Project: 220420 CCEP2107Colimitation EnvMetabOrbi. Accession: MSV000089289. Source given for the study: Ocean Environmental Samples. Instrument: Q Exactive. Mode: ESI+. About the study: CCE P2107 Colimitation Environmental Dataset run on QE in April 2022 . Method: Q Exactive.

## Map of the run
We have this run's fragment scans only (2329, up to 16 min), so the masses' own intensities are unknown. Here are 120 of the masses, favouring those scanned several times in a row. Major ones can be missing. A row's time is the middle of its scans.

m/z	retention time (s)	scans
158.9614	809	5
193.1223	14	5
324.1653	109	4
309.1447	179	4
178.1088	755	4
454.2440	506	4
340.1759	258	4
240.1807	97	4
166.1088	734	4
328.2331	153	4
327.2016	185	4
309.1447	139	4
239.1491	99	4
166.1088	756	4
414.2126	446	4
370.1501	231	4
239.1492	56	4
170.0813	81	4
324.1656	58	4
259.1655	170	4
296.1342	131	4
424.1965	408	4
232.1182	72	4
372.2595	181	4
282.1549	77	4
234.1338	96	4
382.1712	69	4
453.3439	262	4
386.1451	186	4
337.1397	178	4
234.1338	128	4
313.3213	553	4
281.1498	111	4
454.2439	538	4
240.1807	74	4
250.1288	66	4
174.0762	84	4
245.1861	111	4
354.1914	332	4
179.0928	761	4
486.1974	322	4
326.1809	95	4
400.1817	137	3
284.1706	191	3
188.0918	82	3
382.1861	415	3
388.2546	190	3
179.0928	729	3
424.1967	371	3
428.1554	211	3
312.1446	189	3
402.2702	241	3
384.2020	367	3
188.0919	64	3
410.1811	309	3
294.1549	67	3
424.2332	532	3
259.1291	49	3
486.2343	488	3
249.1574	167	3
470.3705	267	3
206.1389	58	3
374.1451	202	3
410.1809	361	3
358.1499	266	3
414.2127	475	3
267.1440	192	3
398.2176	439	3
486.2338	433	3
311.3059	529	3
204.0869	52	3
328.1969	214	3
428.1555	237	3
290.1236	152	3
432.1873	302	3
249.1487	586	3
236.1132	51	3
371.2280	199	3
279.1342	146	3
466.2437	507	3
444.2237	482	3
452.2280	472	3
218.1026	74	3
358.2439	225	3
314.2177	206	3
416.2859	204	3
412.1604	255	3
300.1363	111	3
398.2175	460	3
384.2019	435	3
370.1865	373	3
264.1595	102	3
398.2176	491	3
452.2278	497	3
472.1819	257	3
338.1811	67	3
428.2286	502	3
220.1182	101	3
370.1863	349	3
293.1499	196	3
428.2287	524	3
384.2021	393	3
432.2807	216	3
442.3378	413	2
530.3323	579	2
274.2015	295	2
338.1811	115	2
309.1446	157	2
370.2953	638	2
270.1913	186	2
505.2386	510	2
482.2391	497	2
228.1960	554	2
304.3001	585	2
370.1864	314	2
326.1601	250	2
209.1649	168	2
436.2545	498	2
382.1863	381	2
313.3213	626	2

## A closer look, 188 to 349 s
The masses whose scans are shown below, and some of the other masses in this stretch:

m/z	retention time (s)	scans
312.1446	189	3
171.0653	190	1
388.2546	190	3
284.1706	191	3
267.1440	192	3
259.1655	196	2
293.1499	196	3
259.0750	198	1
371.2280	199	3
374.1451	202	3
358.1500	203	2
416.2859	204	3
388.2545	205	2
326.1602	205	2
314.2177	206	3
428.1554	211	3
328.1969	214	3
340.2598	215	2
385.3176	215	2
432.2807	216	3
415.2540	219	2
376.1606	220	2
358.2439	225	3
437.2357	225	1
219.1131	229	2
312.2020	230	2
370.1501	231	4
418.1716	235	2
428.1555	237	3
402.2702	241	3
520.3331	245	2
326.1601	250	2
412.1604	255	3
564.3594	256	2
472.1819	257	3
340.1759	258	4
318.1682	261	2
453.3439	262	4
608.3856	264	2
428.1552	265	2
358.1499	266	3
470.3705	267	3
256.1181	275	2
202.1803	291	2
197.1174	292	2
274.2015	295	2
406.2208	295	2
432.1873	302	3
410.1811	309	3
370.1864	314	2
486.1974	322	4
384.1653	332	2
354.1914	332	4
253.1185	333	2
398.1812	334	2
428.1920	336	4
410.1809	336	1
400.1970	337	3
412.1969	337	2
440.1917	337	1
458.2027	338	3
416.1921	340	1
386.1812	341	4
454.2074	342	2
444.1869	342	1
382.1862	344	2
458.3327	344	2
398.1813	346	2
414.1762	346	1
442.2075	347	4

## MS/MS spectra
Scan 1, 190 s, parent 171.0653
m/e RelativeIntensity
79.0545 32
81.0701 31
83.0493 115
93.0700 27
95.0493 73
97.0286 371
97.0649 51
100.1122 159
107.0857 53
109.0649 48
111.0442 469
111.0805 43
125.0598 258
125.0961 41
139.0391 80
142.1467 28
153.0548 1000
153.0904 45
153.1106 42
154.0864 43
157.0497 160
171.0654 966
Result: C8H11O4+; most likely C8H10O4 as [M+H]+. No structure assigned. (p = 0.88).
Peak assignments:
  83.0493 C5H7O+ loss of C3H4O3
  95.0493 C6H7O+ loss of C2H4O3
  97.0286 C5H5O2+ loss of C3H6O2
  97.0649 C6H9O+ loss of C2H2O3
  109.0649 C7H9O+ loss of CH2O3
  111.0442 C6H7O2+ loss of C2H4O2
  125.0598 C7H9O2+ loss of CH2O2
  139.0391 C7H7O3+ loss of CH4O
  153.0548 C8H9O3+ loss of H2O
  157.0497 C7H9O4+ loss of CH2
  171.0654 C8H11O4+ precursor

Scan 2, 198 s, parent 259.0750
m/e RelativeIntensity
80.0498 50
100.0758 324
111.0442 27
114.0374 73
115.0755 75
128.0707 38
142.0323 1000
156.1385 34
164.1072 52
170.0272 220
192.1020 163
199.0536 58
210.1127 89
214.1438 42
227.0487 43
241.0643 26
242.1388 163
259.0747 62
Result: Tentative composition C10H15N2O4S+. (p = 0.78).
Peak assignments:
  80.0498 C5H6N+
  100.0758 C5H10NO+
  114.0374 C5H8NS+
  115.0755 C6H11O2+
  142.0323 C6H8NOS+
  164.1072 C10H14NO+ loss of HNO3S
  170.0272 C7H8NO2S+ loss of C3H7NO2
  199.0536 C8H11N2O2S+ loss of C2H4O2
  227.0487 C9H11N2O3S+ loss of CH4O
  259.0747 C10H15N2O4S+ precursor

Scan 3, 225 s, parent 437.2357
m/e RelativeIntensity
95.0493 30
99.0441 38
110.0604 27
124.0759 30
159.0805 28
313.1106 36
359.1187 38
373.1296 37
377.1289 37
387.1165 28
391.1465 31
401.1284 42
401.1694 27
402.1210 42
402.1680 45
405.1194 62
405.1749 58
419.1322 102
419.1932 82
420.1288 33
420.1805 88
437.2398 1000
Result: Low-mass fragments fit 124.0759 C7H10NO+, 110.0604 C6H8NO+, 99.0441 C5H7O2+, 95.0493 C6H7O+.

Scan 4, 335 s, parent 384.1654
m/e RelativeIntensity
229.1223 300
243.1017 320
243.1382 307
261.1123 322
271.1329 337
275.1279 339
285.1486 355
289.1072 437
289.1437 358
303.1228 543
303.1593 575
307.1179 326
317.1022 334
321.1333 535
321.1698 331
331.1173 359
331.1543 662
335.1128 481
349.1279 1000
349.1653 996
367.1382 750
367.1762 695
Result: C18H26NO8+; most likely C18H22O8 as [M+NH4]+. No structure assigned. (p = 0.99).
Peak assignments:
  229.1223 C15H17O2+
  243.1017 C15H15O3+
  243.1382 C16H19O2+
  261.1123 C15H17O4+
  271.1329 C17H19O3+
  275.1279 C16H19O4+
  289.1072 C16H17O5+
  289.1437 C17H21O4+ loss of CH5NO4
  303.1228 C17H19O5+
  307.1179 C16H19O6+ loss of C2H7NO2
  317.1022 C17H17O6+
  321.1333 C17H21O6+ loss of CH5NO2
  331.1173 C18H19O6+ loss of 2 H2O + NH3
  335.1128 C17H19O7+
  349.1279 C18H21O7+ loss of H2O + NH3
  367.1382 C18H23O8+ loss of NH3

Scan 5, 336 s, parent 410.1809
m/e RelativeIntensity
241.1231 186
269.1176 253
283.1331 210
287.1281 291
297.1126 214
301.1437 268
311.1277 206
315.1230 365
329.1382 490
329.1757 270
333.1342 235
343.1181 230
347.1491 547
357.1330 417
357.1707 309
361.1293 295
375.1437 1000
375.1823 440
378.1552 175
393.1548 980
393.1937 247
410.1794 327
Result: Composition C20H28NO8+; not identified further. (p = 1.00).
Peak assignments:
  241.1231 C16H17O2+
  269.1176 C17H17O3+
  283.1331 C18H19O3+
  287.1281 C17H19O4+
  297.1126 C18H17O4+
  301.1437 C18H21O4+
  311.1277 C19H19O4+
  315.1230 C18H19O5+
  329.1382 C19H21O5+
  333.1342 C18H21O6+ loss of C2H7NO2
  343.1181 C19H19O6+
  347.1491 C19H23O6+ loss of CH5NO2
  357.1330 C20H21O6+ loss of 2 H2O + NH3
  361.1293 C19H21O7+
  375.1437 C20H23O7+ loss of H2O + NH3
  378.1552 C19H24NO7+ loss of CH4O
  393.1548 C20H25O8+ loss of NH3
  410.1794 C20H28NO8+ precursor

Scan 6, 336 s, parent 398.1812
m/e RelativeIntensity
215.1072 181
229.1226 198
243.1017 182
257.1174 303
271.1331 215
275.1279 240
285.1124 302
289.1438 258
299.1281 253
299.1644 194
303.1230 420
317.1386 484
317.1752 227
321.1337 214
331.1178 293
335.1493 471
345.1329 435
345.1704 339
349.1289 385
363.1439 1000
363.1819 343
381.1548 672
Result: C19H28NO8+; most likely C19H24O8 as [M+NH4]+. No structure assigned. (p = 1.00).
Peak assignments:
  215.1072 C14H15O2+
  229.1226 C15H17O2+
  257.1174 C16H17O3+
  271.1331 C17H19O3+
  275.1279 C16H19O4+
  285.1124 C17H17O4+
  289.1438 C17H21O4+
  299.1281 C18H19O4+
  303.1230 C17H19O5+
  317.1386 C18H21O5+
  321.1337 C17H21O6+ loss of C2H7NO2
  331.1178 C18H19O6+
  335.1493 C18H23O6+ loss of CH5NO2
  345.1329 C19H21O6+ loss of 2 H2O + NH3
  349.1289 C18H21O7+
  363.1439 C19H23O7+ loss of H2O + NH3
  381.1548 C19H25O8+ loss of NH3

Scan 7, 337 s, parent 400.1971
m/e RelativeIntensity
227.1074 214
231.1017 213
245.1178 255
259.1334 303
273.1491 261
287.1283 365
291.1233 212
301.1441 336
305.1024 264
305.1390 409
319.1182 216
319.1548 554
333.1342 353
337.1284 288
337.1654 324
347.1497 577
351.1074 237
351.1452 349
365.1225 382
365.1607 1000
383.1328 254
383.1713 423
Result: C19H30NO8+; most likely C19H26O8 as [M+NH4]+. No structure assigned. (p = 0.94).
Peak assignments:
  259.1334 C16H19O3+
  273.1491 C17H21O3+
  287.1283 C17H19O4+
  291.1233 C16H19O5+
  301.1441 C18H21O4+
  305.1024 C16H17O6+
  305.1390 C17H21O5+
  319.1182 C17H19O6+
  319.1548 C18H23O5+
  333.1342 C18H21O6+
  337.1284 C17H21O7+
  337.1654 C18H25O6+ loss of CH5NO2
  347.1497 C19H23O6+ loss of 2 H2O + NH3
  351.1452 C18H23O7+
  365.1607 C19H25O7+ loss of H2O + NH3
  383.1713 C19H27O8+ loss of NH3

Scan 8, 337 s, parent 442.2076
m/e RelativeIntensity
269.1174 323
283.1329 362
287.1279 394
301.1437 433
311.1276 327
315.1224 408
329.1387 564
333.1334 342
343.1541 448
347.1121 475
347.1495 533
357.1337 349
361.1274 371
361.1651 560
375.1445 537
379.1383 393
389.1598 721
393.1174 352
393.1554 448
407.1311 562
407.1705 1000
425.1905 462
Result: C21H32NO9+; most likely C21H28O9 as [M+NH4]+. No structure assigned. (p = 0.98).
Peak assignments:
  283.1329 C18H19O3+
  301.1437 C18H21O4+
  311.1276 C19H19O4+
  315.1224 C18H19O5+
  329.1387 C19H21O5+
  333.1334 C18H21O6+
  343.1541 C20H23O5+
  347.1121 C18H19O7+
  347.1495 C19H23O6+
  357.1337 C20H21O6+
  361.1651 C20H25O6+
  375.1445 C20H23O7+
  379.1383 C19H23O8+
  389.1598 C21H25O7+ loss of 2 H2O + NH3
  393.1554 C20H25O8+
  407.1705 C21H27O8+ loss of H2O + NH3

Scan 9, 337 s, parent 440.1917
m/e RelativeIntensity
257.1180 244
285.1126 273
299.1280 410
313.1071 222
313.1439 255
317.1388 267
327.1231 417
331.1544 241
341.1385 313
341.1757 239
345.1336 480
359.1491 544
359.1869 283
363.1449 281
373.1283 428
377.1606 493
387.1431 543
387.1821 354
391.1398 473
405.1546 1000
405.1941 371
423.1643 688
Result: C21H30NO9+; most likely C21H26O9 as [M+NH4]+. No structure assigned. (p = 0.96).
Peak assignments:
  257.1180 C16H17O3+
  299.1280 C18H19O4+
  313.1071 C18H17O5+
  313.1439 C19H21O4+
  317.1388 C18H21O5+
  327.1231 C19H19O5+
  331.1544 C19H23O5+
  341.1385 C20H21O5+
  345.1336 C19H21O6+
  359.1491 C20H23O6+
  363.1449 C19H23O7+ loss of C2H7NO2
  373.1283 C20H21O7+
  377.1606 C20H25O7+ loss of CH5NO2
  391.1398 C20H23O8+
  405.1546 C21H25O8+ loss of H2O + NH3
  423.1643 C21H27O9+ loss of NH3

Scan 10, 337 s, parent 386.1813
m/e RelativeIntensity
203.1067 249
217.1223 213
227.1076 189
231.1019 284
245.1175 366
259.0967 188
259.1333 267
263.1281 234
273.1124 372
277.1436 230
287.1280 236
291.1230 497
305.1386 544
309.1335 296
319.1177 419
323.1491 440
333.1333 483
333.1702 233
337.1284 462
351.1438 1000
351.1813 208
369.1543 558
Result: C18H28NO8+; most likely C18H24O8 as [M+NH4]+. No structure assigned. (p = 0.99).
Peak assignments:
  203.1067 C13H15O2+
  217.1223 C14H17O2+
  227.1076 C15H15O2+
  245.1175 C15H17O3+
  259.0967 C15H15O4+
  259.1333 C16H19O3+
  263.1281 C15H19O4+
  273.1124 C16H17O4+
  277.1436 C16H21O4+
  287.1280 C17H19O4+
  291.1230 C16H19O5+
  305.1386 C17H21O5+
  309.1335 C16H21O6+ loss of C2H7NO2
  319.1177 C17H19O6+
  323.1491 C17H23O6+ loss of CH5NO2
  333.1333 C18H21O6+ loss of 2 H2O + NH3
  337.1284 C17H21O7+
  351.1438 C18H23O7+ loss of H2O + NH3
  369.1543 C18H25O8+ loss of NH3

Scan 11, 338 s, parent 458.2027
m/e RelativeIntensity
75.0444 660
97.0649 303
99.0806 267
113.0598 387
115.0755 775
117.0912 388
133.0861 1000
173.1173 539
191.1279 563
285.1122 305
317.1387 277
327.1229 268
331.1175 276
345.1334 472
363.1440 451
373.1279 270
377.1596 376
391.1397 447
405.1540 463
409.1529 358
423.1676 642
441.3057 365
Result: C21H32NO10+; most likely C21H28O10 as [M+NH4]+. No structure assigned. (p = 0.96).
Peak assignments:
  75.0444 C3H7O2+
  97.0649 C6H9O+
  99.0806 C6H11O+
  113.0598 C6H9O2+
  115.0755 C6H11O2+
  117.0912 C6H13O2+
  133.0861 C6H13O3+
  173.1173 C9H17O3+
  191.1279 C9H19O4+
  317.1387 C18H21O5+
  327.1229 C19H19O5+
  331.1175 C18H19O6+
  345.1334 C19H21O6+
  363.1440 C19H23O7+
  373.1279 C20H21O7+
  377.1596 C20H25O7+
  391.1397 C20H23O8+
  405.1540 C21H25O8+ loss of 2 H2O + NH3

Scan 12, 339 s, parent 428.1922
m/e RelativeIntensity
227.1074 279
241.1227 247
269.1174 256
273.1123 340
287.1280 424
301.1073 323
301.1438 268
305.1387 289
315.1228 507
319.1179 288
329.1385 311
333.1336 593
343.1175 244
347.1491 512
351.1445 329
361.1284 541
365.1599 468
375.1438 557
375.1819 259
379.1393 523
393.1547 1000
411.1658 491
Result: C20H30NO9+; most likely C20H26O9 as [M+NH4]+. No structure assigned. (p = 0.97).
Peak assignments:
  227.1074 C15H15O2+
  269.1174 C17H17O3+
  287.1280 C17H19O4+
  301.1073 C17H17O5+
  301.1438 C18H21O4+
  305.1387 C17H21O5+
  315.1228 C18H19O5+
  319.1179 C17H19O6+
  329.1385 C19H21O5+
  333.1336 C18H21O6+
  343.1175 C19H19O6+
  347.1491 C19H23O6+
  351.1445 C18H23O7+ loss of C2H7NO2
  361.1284 C19H21O7+
  365.1599 C19H25O7+ loss of CH5NO2
  375.1438 C20H23O7+ loss of 2 H2O + NH3
  379.1393 C19H23O8+
  393.1547 C20H25O8+ loss of H2O + NH3
  411.1658 C20H27O9+ loss of NH3

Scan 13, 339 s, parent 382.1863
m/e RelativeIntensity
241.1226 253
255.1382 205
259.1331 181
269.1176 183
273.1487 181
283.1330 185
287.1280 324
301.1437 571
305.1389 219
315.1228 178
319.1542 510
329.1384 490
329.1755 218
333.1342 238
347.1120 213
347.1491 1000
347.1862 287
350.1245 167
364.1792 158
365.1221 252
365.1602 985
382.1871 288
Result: Composition C19H28NO7+; not identified further. (p = 1.00).
Peak assignments:
  241.1226 C16H17O2+
  255.1382 C17H19O2+
  259.1331 C16H19O3+
  269.1176 C17H17O3+
  273.1487 C17H21O3+
  283.1330 C18H19O3+
  287.1280 C17H19O4+
  301.1437 C18H21O4+
  305.1389 C17H21O5+ loss of C2H7NO2
  315.1228 C18H19O5+
  319.1542 C18H23O5+ loss of CH5NO2
  329.1384 C19H21O5+ loss of 2 H2O + NH3
  333.1342 C18H21O6+
  347.1491 C19H23O6+ loss of H2O + NH3
  365.1602 C19H25O7+ loss of NH3
  382.1871 C19H28NO7+ precursor

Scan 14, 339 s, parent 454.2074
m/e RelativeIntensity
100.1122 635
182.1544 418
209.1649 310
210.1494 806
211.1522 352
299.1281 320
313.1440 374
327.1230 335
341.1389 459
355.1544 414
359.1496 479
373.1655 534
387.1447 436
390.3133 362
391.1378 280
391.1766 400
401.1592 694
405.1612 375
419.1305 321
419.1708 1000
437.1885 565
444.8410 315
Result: Composition C22H32NO9+; not identified further. (p = 0.97).
Peak assignments:
  182.1544 C11H20NO+
  210.1494 C12H20NO2+
  313.1440 C19H21O4+
  327.1230 C19H19O5+
  341.1389 C20H21O5+
  355.1544 C21H23O5+
  359.1496 C20H23O6+
  373.1655 C21H25O6+
  387.1447 C21H23O7+
  391.1766 C21H27O7+ loss of CH5NO2
  401.1592 C22H25O7+ loss of 2 H2O + NH3
  419.1708 C22H27O8+ loss of H2O + NH3

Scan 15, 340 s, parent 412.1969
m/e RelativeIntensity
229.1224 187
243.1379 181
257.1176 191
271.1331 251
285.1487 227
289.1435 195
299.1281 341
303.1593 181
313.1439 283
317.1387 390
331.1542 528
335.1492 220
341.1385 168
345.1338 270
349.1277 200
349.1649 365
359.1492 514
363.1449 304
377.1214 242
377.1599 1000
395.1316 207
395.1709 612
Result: C20H30NO8+; most likely C20H26O8 as [M+NH4]+. No structure assigned. (p = 0.99).
Peak assignments:
  229.1224 C15H17O2+
  243.1379 C16H19O2+
  271.1331 C17H19O3+
  285.1487 C18H21O3+
  289.1435 C17H21O4+
  299.1281 C18H19O4+
  303.1593 C18H23O4+
  313.1439 C19H21O4+
  317.1387 C18H21O5+
  331.1542 C19H23O5+
  335.1492 C18H23O6+ loss of C2H7NO2
  341.1385 C20H21O5+
  345.1338 C19H21O6+
  349.1277 C18H21O7+
  349.1649 C19H25O6+ loss of CH5NO2
  359.1492 C20H23O6+ loss of 2 H2O + NH3
  363.1449 C19H23O7+
  377.1599 C20H25O7+ loss of H2O + NH3
  395.1709 C20H27O8+ loss of NH3

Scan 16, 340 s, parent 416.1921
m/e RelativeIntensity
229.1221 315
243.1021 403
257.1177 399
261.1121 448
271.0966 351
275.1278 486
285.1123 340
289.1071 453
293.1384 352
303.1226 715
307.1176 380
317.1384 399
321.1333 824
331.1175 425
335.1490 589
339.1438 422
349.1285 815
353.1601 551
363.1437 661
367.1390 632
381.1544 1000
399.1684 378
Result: C19H30NO9+; most likely C19H26O9 as [M+NH4]+. No structure assigned. (p = 0.98).
Peak assignments:
  257.1177 C16H17O3+
  271.0966 C16H15O4+
  275.1278 C16H19O4+
  285.1123 C17H17O4+
  289.1071 C16H17O5+
  293.1384 C16H21O5+
  303.1226 C17H19O5+
  307.1176 C16H19O6+
  317.1384 C18H21O5+
  321.1333 C17H21O6+
  331.1175 C18H19O6+
  335.1490 C18H23O6+
  339.1438 C17H23O7+ loss of C2H7NO2
  349.1285 C18H21O7+
  353.1601 C18H25O7+ loss of CH5NO2
  363.1437 C19H23O7+ loss of 2 H2O + NH3
  367.1390 C18H23O8+
  381.1544 C19H25O8+ loss of H2O + NH3

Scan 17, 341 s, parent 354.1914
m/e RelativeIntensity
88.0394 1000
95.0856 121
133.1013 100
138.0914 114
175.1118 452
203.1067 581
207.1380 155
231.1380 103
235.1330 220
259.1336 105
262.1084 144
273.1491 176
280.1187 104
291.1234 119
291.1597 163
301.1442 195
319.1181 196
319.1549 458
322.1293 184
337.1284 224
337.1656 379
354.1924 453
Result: Composition C18H28NO6+; not identified further. (p = 1.00).
Peak assignments:
  88.0394 C3H6NO2+
  95.0856 C7H11+
  133.1013 C10H13+
  138.0914 C8H12NO+
  175.1118 C12H15O+
  203.1067 C13H15O2+
  207.1380 C13H19O2+
  231.1380 C15H19O2+
  235.1330 C14H19O3+
  259.1336 C16H19O3+
  273.1491 C17H21O3+
  280.1187 C14H18NO5+ loss of C4H10O
  291.1234 C16H19O5+
  291.1597 C17H23O4+ loss of CH5NO2
  301.1442 C18H21O4+ loss of 2 H2O + NH3
  319.1549 C18H23O5+ loss of H2O + NH3
  337.1656 C18H25O6+ loss of NH3
  354.1924 C18H28NO6+ precursor

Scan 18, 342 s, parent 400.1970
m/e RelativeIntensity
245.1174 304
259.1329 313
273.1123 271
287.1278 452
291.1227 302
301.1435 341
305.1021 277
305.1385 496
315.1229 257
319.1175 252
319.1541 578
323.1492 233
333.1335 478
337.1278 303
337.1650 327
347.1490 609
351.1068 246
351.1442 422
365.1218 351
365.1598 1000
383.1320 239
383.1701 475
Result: C19H30NO8+; most likely C19H26O8 as [M+NH4]+. No structure assigned. (p = 0.99).
Peak assignments:
  259.1329 C16H19O3+
  273.1123 C16H17O4+
  287.1278 C17H19O4+
  291.1227 C16H19O5+
  301.1435 C18H21O4+
  305.1021 C16H17O6+
  305.1385 C17H21O5+
  315.1229 C18H19O5+
  319.1175 C17H19O6+
  319.1541 C18H23O5+
  323.1492 C17H23O6+ loss of C2H7NO2
  333.1335 C18H21O6+
  337.1278 C17H21O7+
  337.1650 C18H25O6+ loss of CH5NO2
  347.1490 C19H23O6+ loss of 2 H2O + NH3
  351.1442 C18H23O7+
  365.1598 C19H25O7+ loss of H2O + NH3
  383.1701 C19H27O8+ loss of NH3

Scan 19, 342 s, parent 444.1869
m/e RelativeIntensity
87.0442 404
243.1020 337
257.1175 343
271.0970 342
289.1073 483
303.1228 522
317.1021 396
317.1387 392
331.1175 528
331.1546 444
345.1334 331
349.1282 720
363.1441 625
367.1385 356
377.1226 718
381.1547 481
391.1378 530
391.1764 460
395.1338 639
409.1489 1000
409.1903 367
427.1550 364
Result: C20H30NO10+; most likely C20H26O10 as [M+NH4]+. No structure assigned. (p = 0.98).
Peak assignments:
  87.0442 C4H7O2+
  243.1020 C15H15O3+
  303.1228 C17H19O5+
  317.1021 C17H17O6+
  317.1387 C18H21O5+
  331.1175 C18H19O6+
  331.1546 C19H23O5+
  345.1334 C19H21O6+
  349.1282 C18H21O7+
  363.1441 C19H23O7+
  367.1385 C18H23O8+ loss of C2H7NO2
  377.1226 C19H21O8+
  381.1547 C19H25O8+ loss of CH5NO2
  395.1338 C19H23O9+
  409.1489 C20H25O9+ loss of H2O + NH3

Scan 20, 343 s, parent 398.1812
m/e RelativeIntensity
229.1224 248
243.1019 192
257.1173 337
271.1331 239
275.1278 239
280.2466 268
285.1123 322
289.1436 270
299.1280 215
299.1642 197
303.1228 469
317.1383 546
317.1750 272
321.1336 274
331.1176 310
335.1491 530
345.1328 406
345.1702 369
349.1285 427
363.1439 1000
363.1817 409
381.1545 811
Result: C19H28NO8+; most likely C19H24O8 as [M+NH4]+. No structure assigned. (p = 0.99).
Peak assignments:
  229.1224 C15H17O2+
  257.1173 C16H17O3+
  271.1331 C17H19O3+
  275.1278 C16H19O4+
  285.1123 C17H17O4+
  289.1436 C17H21O4+
  299.1280 C18H19O4+
  303.1228 C17H19O5+
  317.1383 C18H21O5+
  321.1336 C17H21O6+ loss of C2H7NO2
  331.1176 C18H19O6+
  335.1491 C18H23O6+ loss of CH5NO2
  345.1328 C19H21O6+ loss of 2 H2O + NH3
  349.1285 C18H21O7+
  363.1439 C19H23O7+ loss of H2O + NH3
  381.1545 C19H25O8+ loss of NH3

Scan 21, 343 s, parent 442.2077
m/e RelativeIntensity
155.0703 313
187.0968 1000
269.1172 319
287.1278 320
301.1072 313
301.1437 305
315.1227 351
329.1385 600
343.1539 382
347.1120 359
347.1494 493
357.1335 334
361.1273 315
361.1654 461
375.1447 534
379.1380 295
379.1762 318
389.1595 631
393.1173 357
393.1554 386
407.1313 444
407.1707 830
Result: C21H32NO9+; most likely C21H28O9 as [M+NH4]+. No structure assigned. (p = 0.98).
Peak assignments:
  155.0703 C8H11O3+
  187.0968 C9H15O4+
  301.1437 C18H21O4+
  315.1227 C18H19O5+
  329.1385 C19H21O5+
  343.1539 C20H23O5+
  347.1120 C18H19O7+
  347.1494 C19H23O6+
  357.1335 C20H21O6+
  361.1654 C20H25O6+
  375.1447 C20H23O7+
  379.1762 C20H27O7+ loss of CH5NO2
  389.1595 C21H25O7+ loss of 2 H2O + NH3
  393.1554 C20H25O8+
  407.1707 C21H27O8+ loss of H2O + NH3

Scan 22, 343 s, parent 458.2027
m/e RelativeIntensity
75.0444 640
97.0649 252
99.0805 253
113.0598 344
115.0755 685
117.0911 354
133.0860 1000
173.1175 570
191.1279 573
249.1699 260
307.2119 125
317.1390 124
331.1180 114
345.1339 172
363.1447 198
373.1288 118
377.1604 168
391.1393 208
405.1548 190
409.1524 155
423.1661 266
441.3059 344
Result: C21H32NO10+; most likely C21H28O10 as [M+NH4]+. No structure assigned. (p = 0.99).
Peak assignments:
  75.0444 C3H7O2+
  97.0649 C6H9O+
  99.0805 C6H11O+
  113.0598 C6H9O2+
  115.0755 C6H11O2+
  117.0911 C6H13O2+
  133.0860 C6H13O3+
  173.1175 C9H17O3+
  191.1279 C9H19O4+
  249.1699 C12H25O5+
  317.1390 C18H21O5+
  331.1180 C18H19O6+
  345.1339 C19H21O6+
  363.1447 C19H23O7+
  373.1288 C20H21O7+
  377.1604 C20H25O7+
  391.1393 C20H23O8+
  405.1548 C21H25O8+ loss of 2 H2O + NH3
  423.1661 C21H27O9+ loss of H2O + NH3

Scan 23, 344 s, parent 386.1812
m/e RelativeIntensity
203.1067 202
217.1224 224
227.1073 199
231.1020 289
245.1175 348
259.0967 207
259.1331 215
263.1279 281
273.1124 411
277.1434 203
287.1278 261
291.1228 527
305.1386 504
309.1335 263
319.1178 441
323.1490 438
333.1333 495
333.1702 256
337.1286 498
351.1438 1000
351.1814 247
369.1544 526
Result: C18H28NO8+; most likely C18H24O8 as [M+NH4]+. No structure assigned. (p = 0.99).
Peak assignments:
  203.1067 C13H15O2+
  217.1224 C14H17O2+
  227.1073 C15H15O2+
  245.1175 C15H17O3+
  259.0967 C15H15O4+
  259.1331 C16H19O3+
  263.1279 C15H19O4+
  273.1124 C16H17O4+
  277.1434 C16H21O4+
  287.1278 C17H19O4+
  291.1228 C16H19O5+
  305.1386 C17H21O5+
  309.1335 C16H21O6+ loss of C2H7NO2
  319.1178 C17H19O6+
  323.1490 C17H23O6+ loss of CH5NO2
  333.1333 C18H21O6+ loss of 2 H2O + NH3
  337.1286 C17H21O7+
  351.1438 C18H23O7+ loss of H2O + NH3
  369.1544 C18H25O8+ loss of NH3

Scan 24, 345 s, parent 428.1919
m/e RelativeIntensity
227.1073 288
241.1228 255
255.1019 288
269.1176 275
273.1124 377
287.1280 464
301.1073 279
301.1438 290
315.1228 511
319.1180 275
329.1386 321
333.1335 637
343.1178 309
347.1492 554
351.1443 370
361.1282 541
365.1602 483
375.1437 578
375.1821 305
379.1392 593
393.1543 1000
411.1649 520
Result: C20H30NO9+; most likely C20H26O9 as [M+NH4]+. No structure assigned. (p = 0.98).
Peak assignments:
  227.1073 C15H15O2+
  269.1176 C17H17O3+
  287.1280 C17H19O4+
  301.1073 C17H17O5+
  301.1438 C18H21O4+
  315.1228 C18H19O5+
  319.1180 C17H19O6+
  329.1386 C19H21O5+
  333.1335 C18H21O6+
  343.1178 C19H19O6+
  347.1492 C19H23O6+
  351.1443 C18H23O7+ loss of C2H7NO2
  361.1282 C19H21O7+
  365.1602 C19H25O7+ loss of CH5NO2
  375.1437 C20H23O7+ loss of 2 H2O + NH3
  379.1392 C19H23O8+
  393.1543 C20H25O8+ loss of H2O + NH3
  411.1649 C20H27O9+ loss of NH3

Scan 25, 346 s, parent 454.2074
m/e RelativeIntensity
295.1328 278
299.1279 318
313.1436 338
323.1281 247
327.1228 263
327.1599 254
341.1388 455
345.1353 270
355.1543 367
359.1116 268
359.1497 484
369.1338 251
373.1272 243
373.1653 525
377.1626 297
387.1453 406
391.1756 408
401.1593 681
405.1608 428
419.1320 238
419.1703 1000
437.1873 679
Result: C22H32NO9+; most likely C22H28O9 as [M+NH4]+. No structure assigned. (p = 0.94).
Peak assignments:
  295.1328 C19H19O3+
  313.1436 C19H21O4+
  323.1281 C20H19O4+
  327.1228 C19H19O5+
  327.1599 C20H23O4+
  341.1388 C20H21O5+
  355.1543 C21H23O5+
  359.1497 C20H23O6+
  369.1338 C21H21O6+
  373.1653 C21H25O6+
  387.1453 C21H23O7+
  391.1756 C21H27O7+ loss of CH5NO2
  401.1593 C22H25O7+ loss of 2 H2O + NH3
  419.1703 C22H27O8+ loss of H2O + NH3

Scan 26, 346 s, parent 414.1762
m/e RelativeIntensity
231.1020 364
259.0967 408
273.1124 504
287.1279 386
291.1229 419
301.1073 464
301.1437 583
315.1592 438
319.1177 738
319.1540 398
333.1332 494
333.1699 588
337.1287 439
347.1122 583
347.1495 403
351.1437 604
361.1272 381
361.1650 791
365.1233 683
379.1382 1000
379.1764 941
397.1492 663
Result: C19H28NO9+; most likely C19H24O9 as [M+NH4]+. No structure assigned. (p = 1.00).
Peak assignments:
  231.1020 C14H15O3+
  273.1124 C16H17O4+
  287.1279 C17H19O4+
  291.1229 C16H19O5+
  301.1073 C17H17O5+
  301.1437 C18H21O4+
  319.1177 C17H19O6+
  319.1540 C18H23O5+ loss of CH5NO4
  333.1332 C18H21O6+
  337.1287 C17H21O7+ loss of C2H7NO2
  347.1122 C18H19O7+
  351.1437 C18H23O7+ loss of CH5NO2
  365.1233 C18H21O8+
  379.1382 C19H23O8+ loss of H2O + NH3
  397.1492 C19H25O9+ loss of NH3

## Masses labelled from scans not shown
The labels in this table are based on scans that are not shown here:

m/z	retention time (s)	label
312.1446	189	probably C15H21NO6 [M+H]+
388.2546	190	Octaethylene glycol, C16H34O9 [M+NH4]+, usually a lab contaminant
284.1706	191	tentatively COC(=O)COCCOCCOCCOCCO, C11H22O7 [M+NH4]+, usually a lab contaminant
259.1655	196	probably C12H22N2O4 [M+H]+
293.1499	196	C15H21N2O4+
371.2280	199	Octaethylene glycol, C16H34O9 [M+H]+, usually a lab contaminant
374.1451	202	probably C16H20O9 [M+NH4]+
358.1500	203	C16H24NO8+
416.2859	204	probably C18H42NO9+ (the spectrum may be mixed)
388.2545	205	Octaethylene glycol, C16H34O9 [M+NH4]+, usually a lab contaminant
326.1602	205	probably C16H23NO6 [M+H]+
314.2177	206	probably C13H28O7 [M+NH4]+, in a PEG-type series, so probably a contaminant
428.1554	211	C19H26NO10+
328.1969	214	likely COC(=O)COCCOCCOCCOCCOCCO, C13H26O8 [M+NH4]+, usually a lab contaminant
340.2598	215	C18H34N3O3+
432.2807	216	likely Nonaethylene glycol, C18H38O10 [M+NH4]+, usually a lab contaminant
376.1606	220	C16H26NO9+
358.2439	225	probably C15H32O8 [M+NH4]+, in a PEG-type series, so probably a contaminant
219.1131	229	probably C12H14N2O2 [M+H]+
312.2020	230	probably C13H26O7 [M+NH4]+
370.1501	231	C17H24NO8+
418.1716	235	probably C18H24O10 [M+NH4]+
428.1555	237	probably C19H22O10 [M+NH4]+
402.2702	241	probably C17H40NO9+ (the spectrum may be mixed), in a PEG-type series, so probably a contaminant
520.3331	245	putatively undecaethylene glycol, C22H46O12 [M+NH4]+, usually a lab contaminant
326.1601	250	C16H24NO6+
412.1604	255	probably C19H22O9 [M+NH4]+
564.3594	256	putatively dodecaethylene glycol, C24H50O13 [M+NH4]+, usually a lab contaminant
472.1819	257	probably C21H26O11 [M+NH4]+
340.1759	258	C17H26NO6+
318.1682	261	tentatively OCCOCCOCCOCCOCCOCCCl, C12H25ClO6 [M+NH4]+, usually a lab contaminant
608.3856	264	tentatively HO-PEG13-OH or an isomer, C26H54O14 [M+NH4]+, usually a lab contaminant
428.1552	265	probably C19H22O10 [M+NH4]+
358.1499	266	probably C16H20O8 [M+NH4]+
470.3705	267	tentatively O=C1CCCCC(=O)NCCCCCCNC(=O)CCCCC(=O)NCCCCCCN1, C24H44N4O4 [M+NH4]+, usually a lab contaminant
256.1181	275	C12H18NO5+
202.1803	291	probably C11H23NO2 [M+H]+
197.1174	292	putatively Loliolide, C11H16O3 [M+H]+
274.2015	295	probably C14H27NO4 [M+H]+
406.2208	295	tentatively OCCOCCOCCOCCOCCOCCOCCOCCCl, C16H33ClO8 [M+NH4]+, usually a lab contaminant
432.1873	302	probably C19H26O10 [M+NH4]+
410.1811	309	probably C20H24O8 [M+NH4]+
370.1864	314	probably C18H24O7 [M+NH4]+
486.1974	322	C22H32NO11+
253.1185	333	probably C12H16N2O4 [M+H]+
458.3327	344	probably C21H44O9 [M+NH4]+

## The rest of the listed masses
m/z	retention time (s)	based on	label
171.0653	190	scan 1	probably C8H10O4 [M+H]+
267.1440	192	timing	probably [M+H]+ of the molecule that gives 284.1706 (tentatively COC(=O)COCCOCCOCCOCCO), usually a lab contaminant
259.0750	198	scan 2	tentatively C10H15N2O4S+
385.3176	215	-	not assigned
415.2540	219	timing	probably [M+H]+ of the molecule that gives 432.2807 (likely Nonaethylene glycol), usually a lab contaminant
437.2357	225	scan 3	not assigned
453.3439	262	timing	probably [M+H]+ of the molecule that gives 470.3705 (tentatively O=C1CCCCC(=O)NCCCCCCNC(=O)CCCCC(=O)NCCCCCCN1), usually a lab contaminant
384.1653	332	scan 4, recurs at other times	probably C18H22O8 [M+NH4]+ (perhaps background, or a peak's tail)
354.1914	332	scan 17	C18H28NO6+
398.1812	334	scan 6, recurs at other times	probably C19H24O8 [M+NH4]+ (perhaps background, or a peak's tail)
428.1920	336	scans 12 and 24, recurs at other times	probably C20H26O9 [M+NH4]+ (perhaps background, or a peak's tail)
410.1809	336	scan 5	C20H28NO8+
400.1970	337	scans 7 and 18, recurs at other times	probably C19H26O8 [M+NH4]+ (perhaps background, or a peak's tail)
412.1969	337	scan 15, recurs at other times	probably C20H26O8 [M+NH4]+ (perhaps background, or a peak's tail)
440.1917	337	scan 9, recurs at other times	probably C21H26O9 [M+NH4]+ (perhaps background, or a peak's tail)
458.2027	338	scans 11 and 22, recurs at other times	probably C21H28O10 [M+NH4]+ (perhaps background, or a peak's tail)
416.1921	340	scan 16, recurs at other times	probably C19H26O9 [M+NH4]+ (perhaps background, or a peak's tail)
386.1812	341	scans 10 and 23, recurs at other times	probably C18H24O8 [M+NH4]+ (perhaps background, or a peak's tail)
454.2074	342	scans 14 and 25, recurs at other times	probably C22H28O9 [M+NH4]+ (perhaps background, or a peak's tail)
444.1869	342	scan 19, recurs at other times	probably C20H26O10 [M+NH4]+ (perhaps background, or a peak's tail)
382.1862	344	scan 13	C19H28NO7+
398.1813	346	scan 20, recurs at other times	probably C19H24O8 [M+NH4]+ (perhaps background, or a peak's tail)
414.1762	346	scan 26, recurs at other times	probably C19H24O9 [M+NH4]+ (perhaps background, or a peak's tail)
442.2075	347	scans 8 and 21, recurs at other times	probably C21H28O9 [M+NH4]+ (perhaps background, or a peak's tail)

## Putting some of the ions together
- At 191 s, 2 masses probably come from one molecule, tentatively COC(=O)COCCOCCOCCOCCO (C11H22O7), usually a lab contaminant: 284.1706 [M+NH4]+ and 267.1440 [M+H]+.
- At 216 s, 2 masses probably come from one molecule, likely Nonaethylene glycol (C18H38O10), usually a lab contaminant: 432.2807 [M+NH4]+ and 415.2540 [M+H]+.
- At 267 s, 2 masses probably come from one molecule, tentatively O=C1CCCCC(=O)NCCCCCCNC(=O)CCCCC(=O)NCCCCCCN1 (C24H44N4O4), usually a lab contaminant: 470.3705 [M+NH4]+ and 453.3439 [M+H]+.